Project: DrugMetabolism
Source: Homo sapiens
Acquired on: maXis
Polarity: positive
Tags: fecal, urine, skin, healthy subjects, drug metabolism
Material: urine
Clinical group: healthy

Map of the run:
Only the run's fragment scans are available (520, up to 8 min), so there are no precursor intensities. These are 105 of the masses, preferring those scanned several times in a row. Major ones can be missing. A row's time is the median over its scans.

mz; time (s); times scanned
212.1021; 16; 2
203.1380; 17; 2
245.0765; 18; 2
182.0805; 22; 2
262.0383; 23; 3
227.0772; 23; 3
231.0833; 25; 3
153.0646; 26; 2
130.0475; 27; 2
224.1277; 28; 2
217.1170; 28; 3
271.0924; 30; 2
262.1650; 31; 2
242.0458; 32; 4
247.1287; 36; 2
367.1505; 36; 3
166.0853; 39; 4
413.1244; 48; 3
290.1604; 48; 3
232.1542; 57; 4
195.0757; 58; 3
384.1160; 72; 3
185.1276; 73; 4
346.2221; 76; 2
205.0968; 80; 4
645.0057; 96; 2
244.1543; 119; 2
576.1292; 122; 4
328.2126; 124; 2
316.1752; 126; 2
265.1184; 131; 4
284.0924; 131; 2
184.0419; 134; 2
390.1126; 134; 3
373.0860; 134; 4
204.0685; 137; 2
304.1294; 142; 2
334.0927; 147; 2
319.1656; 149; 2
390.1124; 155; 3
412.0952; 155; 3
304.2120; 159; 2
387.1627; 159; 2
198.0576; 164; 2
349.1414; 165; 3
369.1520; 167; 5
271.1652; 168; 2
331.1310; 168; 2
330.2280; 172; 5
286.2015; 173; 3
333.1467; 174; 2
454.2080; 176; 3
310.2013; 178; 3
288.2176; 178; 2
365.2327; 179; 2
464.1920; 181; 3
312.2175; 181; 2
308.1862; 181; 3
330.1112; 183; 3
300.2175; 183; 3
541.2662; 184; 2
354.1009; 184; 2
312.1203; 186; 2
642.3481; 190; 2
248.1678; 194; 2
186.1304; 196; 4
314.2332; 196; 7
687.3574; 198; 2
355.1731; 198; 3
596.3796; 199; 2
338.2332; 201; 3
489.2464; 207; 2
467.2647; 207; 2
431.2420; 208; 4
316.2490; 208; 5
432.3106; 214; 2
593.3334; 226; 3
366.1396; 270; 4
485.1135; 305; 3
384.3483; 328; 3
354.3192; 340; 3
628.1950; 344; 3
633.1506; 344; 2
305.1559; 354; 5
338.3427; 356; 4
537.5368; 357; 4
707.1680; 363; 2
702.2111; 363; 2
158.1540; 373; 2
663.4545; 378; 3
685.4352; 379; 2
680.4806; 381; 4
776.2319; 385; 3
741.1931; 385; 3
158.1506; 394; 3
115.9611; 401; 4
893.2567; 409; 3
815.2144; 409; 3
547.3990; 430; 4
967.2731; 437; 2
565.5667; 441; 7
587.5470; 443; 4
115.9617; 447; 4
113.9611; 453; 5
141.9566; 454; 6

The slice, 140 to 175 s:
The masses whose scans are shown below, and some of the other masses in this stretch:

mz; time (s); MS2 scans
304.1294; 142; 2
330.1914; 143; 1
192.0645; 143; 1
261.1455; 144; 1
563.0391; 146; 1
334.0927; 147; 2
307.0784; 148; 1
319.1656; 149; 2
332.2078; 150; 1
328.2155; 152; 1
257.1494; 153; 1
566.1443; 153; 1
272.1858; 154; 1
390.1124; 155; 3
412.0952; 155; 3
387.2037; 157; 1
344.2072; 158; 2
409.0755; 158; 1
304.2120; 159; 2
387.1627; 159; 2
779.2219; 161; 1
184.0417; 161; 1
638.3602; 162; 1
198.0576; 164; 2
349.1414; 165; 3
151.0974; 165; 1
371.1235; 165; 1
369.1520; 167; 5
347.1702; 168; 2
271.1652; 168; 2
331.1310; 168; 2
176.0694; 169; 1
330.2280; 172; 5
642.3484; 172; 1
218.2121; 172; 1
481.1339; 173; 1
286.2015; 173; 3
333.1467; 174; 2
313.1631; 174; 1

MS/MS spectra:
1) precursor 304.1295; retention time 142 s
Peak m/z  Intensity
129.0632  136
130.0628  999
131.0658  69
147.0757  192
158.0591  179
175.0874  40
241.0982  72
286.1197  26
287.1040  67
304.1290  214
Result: Fragment formulas: 287.1040 C15H15N2O4+, 241.0982 C14H13N2O2+, 175.0874 C10H11N2O+, 158.0591 C10H8NO+, 147.0757 C5H11N2O3+, 130.0628 C9H8N+. [M+H]+ of C15H17N3O4; best candidate, uncertain: indol-3-ylacetylglutamine, NC(=O)CCC(NC(=O)Cc1c[nH]c2ccccc12)C(=O)O. Confidence 0.66.
Chance of each structure for C15H17N3O4 [M+H]+: indol-3-ylacetylglutamine, NC(=O)CCC(NC(=O)Cc1c[nH]c2ccccc12)C(=O)O: 0.66; NC(=O)CCC(NC(=O)Cc1cc2ccccc2[nH]1)C(=O)O: 0.05; something else: 0.29

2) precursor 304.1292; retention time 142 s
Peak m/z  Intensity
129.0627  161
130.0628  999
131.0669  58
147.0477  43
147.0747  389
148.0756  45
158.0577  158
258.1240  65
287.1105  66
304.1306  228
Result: [M+H]+ of C15H17N3O4; best candidate, uncertain: indol-3-ylacetylglutamine, NC(=O)CCC(NC(=O)Cc1c[nH]c2ccccc12)C(=O)O. Confidence 0.62. Likely class: Carboxylic acids and derivatives.
Chance of each structure for C15H17N3O4 [M+H]+: indol-3-ylacetylglutamine, NC(=O)CCC(NC(=O)Cc1c[nH]c2ccccc12)C(=O)O: 0.62; NC(=O)CCC(NC(=O)Cc1cc2ccccc2[nH]1)C(=O)O: 0.05; something else: 0.33

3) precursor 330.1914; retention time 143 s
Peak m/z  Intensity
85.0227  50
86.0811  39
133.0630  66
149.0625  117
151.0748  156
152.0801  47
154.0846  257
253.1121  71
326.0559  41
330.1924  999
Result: Tentative composition C16H28NO6+. The call may need more than this one scan.

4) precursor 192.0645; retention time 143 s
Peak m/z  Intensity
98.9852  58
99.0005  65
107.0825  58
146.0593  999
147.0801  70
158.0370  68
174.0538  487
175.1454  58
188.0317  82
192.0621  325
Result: Precursor loses H2O to 174.0538, CH2O2 to 146.0593. Likely (2-oxo-2,3-dihydro-1H-indol-3-yl)acetic acid, O=C(O)CC1C(O)=Nc2ccccc21 (C10H9NO3, [M+H]+). Confidence 0.75.
Chance of each structure for C10H9NO3 [M+H]+: (2-oxo-2,3-dihydro-1H-indol-3-yl)acetic acid, O=C(O)CC1C(O)=Nc2ccccc21: 0.75; 4-hydroxy-1,2-dihydroquinoline-2-carboxylic acid, O=C(O)C1C=C(O)c2ccccc2N1: 0.03; something else: 0.22

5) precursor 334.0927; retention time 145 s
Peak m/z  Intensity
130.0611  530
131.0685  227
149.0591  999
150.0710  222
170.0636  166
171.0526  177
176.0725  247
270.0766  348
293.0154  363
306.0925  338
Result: Precursor loses CH2O2 + H2O to 270.0766. Tentative composition C16H16NO7+. A better scan would help confirm this.

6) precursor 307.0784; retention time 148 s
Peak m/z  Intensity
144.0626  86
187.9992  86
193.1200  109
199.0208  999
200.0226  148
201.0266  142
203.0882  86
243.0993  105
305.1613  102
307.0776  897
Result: Tentatively P-cresol glucuronide, Cc1ccc(OC2OC(C(=O)O)C(O)C(O)C2O)cc1 or a related isomer (C13H16O7, [M+Na]+). Confidence 0.65. Likely class: Organooxygen compounds. A better scan would help confirm this.
Chance of each structure for C13H16O7 [M+Na]+: P-cresol glucuronide, Cc1ccc(OC2OC(C(=O)O)C(O)C(O)C2O)cc1: 0.30; 3,4,5-trihydroxy-6-(3-methylphenoxy)oxane-2-carboxylic acid, Cc1cccc(OC2OC(C(=O)O)C(O)C(O)C2O)c1 (in silico): 0.05; something else: 0.65

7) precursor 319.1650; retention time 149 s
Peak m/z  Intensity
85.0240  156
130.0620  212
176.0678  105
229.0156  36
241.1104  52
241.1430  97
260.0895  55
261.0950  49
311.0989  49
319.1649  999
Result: Precursor loses C3H9N to 260.0895. Tentative composition C17H23N2O4+. A better scan would help confirm this.

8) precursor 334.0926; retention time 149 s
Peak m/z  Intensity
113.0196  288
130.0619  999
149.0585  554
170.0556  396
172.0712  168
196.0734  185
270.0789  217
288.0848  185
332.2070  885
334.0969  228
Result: Precursor loses CH2O2 to 288.0848. Tentative composition C16H16NO7+. A better scan would help confirm this.

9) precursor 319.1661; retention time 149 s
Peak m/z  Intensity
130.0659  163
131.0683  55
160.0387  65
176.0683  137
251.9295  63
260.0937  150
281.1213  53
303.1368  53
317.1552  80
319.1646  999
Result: Precursor loses C3H9N to 260.0937. Tentative composition C17H23N2O4+. A better scan would help confirm this.

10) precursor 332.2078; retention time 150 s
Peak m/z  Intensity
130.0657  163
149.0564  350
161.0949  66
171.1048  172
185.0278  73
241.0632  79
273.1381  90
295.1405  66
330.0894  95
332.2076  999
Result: Tentative composition C16H30NO6+. A better scan would help confirm this.

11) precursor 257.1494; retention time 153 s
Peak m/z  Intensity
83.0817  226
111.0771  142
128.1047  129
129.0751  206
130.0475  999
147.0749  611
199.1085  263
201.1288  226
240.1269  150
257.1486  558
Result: Precursor loses C5H7NO3 to 128.1047. C12H21N2O4+; most likely C12H20N2O4 as [M+H]+. No structure assigned.

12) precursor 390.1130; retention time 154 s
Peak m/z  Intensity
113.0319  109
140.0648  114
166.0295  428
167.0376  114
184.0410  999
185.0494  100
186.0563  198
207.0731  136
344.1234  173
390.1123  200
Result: Fragment formulas: 344.1234 C17H18N3O5+, 186.0563 C8H12NO2S+, 184.0410 C8H10NO2S+, 167.0376 C5H11O4S+. Likely cefprozil, CC=CC1=C(C(=O)O)N2C(=O)C(NC(=O)C(N)c3ccc(O)cc3)C2SC1 or a close isomer (C18H19N3O5S, [M+H]+). Confidence 0.72. Likely class: Lactams.

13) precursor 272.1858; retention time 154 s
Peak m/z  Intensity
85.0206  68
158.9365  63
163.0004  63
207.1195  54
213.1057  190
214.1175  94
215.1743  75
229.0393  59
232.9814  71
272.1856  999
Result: Composition C14H26NO4+; not identified further. A better scan would help confirm this.

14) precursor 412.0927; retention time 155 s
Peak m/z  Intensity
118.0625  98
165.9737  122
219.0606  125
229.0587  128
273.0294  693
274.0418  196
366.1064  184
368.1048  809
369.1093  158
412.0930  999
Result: Elutes with scan 12, and together they fit one molecule, C18H19N3O5S, as [M+H]+ there and [M+Na]+ here. Tentatively cefprozil, CC=CC1=C(C(=O)O)N2C(=O)C(NC(=O)C(N)c3ccc(O)cc3)C2SC1 or a related isomer (C18H19N3O5S, [M+Na]+). Another ion of the same compound would help confirm this. Confidence 0.64.

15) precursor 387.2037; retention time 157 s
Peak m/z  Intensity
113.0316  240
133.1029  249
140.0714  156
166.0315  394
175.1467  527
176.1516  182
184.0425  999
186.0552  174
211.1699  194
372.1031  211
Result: Precursor loses C6H8O6 to 211.1699. Small ions: 140.0714 C7H10NO2+.

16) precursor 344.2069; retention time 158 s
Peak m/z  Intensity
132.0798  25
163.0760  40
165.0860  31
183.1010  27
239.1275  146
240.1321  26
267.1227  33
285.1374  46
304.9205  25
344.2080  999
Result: Composition C17H30NO6+; not identified further. A better scan would help confirm this.

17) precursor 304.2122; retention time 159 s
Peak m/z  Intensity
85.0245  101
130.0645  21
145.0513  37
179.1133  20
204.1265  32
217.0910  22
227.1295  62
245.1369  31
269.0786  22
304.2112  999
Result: Precursor loses C3H9N to 245.1369. Composition C15H30NO5+; not identified further. A better scan would help confirm this.

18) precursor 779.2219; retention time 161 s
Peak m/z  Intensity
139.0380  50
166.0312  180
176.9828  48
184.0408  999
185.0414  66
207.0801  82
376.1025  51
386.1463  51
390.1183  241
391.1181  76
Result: Tentative composition C36H39N6O10S2+. Confidence 0.82.

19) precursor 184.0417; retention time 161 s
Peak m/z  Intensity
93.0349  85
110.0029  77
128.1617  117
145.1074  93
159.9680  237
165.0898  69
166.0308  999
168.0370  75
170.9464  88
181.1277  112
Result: Precursor loses H2O to 166.0308. C8H10NO2S+; most likely C8H9NO2S as [M+H]+. No structure assigned. A better scan would help confirm this. Confidence 0.75.

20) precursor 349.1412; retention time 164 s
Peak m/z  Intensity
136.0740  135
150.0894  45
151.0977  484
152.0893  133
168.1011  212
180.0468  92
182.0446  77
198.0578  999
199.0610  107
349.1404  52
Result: Tentative composition C20H22NaO4+. Another ion of the same compound would help confirm this. Some main peaks are unassigned, so the spectrum may be mixed.

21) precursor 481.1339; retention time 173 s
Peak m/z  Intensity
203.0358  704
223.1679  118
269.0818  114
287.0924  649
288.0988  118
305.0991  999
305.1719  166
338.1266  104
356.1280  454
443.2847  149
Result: Precursor loses C6H8O6 to 305.0991. Candidate ion formulas, none certain: C23H21N4O8+ 0.14.

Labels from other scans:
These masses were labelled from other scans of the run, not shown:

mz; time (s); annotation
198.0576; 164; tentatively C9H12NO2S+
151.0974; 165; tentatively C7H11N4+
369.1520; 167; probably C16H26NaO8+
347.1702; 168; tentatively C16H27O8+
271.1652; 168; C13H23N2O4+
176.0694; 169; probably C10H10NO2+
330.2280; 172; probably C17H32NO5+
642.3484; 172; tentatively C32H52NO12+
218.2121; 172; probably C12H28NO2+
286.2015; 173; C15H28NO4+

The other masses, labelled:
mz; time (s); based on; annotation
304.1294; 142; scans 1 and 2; tentatively indol-3-ylacetylglutamine, C15H17N3O4 [M+H]+
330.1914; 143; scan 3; tentatively C16H28NO6+
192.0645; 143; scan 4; likely (2-oxo-2,3-dihydro-1H-indol-3-yl)acetic acid, C10H9NO3 [M+H]+
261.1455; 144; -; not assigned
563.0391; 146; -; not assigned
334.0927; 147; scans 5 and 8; tentatively C16H16NO7+
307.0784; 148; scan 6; tentatively P-cresol glucuronide or an isomer, C13H16O7 [M+Na]+
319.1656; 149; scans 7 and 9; tentatively C17H23N2O4+
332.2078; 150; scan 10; tentatively C16H30NO6+
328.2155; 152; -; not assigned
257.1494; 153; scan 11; probably C12H20N2O4 [M+H]+
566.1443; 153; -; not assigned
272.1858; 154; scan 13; probably C14H26NO4+
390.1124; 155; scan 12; likely cefprozil or an isomer, C18H19N3O5S [M+H]+
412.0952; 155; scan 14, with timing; probably [M+Na]+ of the molecule that gives 390.1124 (likely cefprozil or an isomer)
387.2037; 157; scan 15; not assigned
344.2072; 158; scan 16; probably C17H30NO6+
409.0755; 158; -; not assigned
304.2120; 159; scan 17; probably C15H30NO5+
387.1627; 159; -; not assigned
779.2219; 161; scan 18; tentatively C36H39N6O10S2+
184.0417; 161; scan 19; probably C8H9NO2S [M+H]+
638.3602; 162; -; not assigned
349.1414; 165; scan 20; tentatively C20H22NaO4+ (the spectrum may be mixed)
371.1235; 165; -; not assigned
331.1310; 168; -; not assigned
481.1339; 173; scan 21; not assigned
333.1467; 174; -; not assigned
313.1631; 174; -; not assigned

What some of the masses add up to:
- At 155 s, 2 masses probably come from one molecule, likely cefprozil or an isomer (C18H19N3O5S): 390.1124 [M+H]+ and 412.0952 [M+Na]+.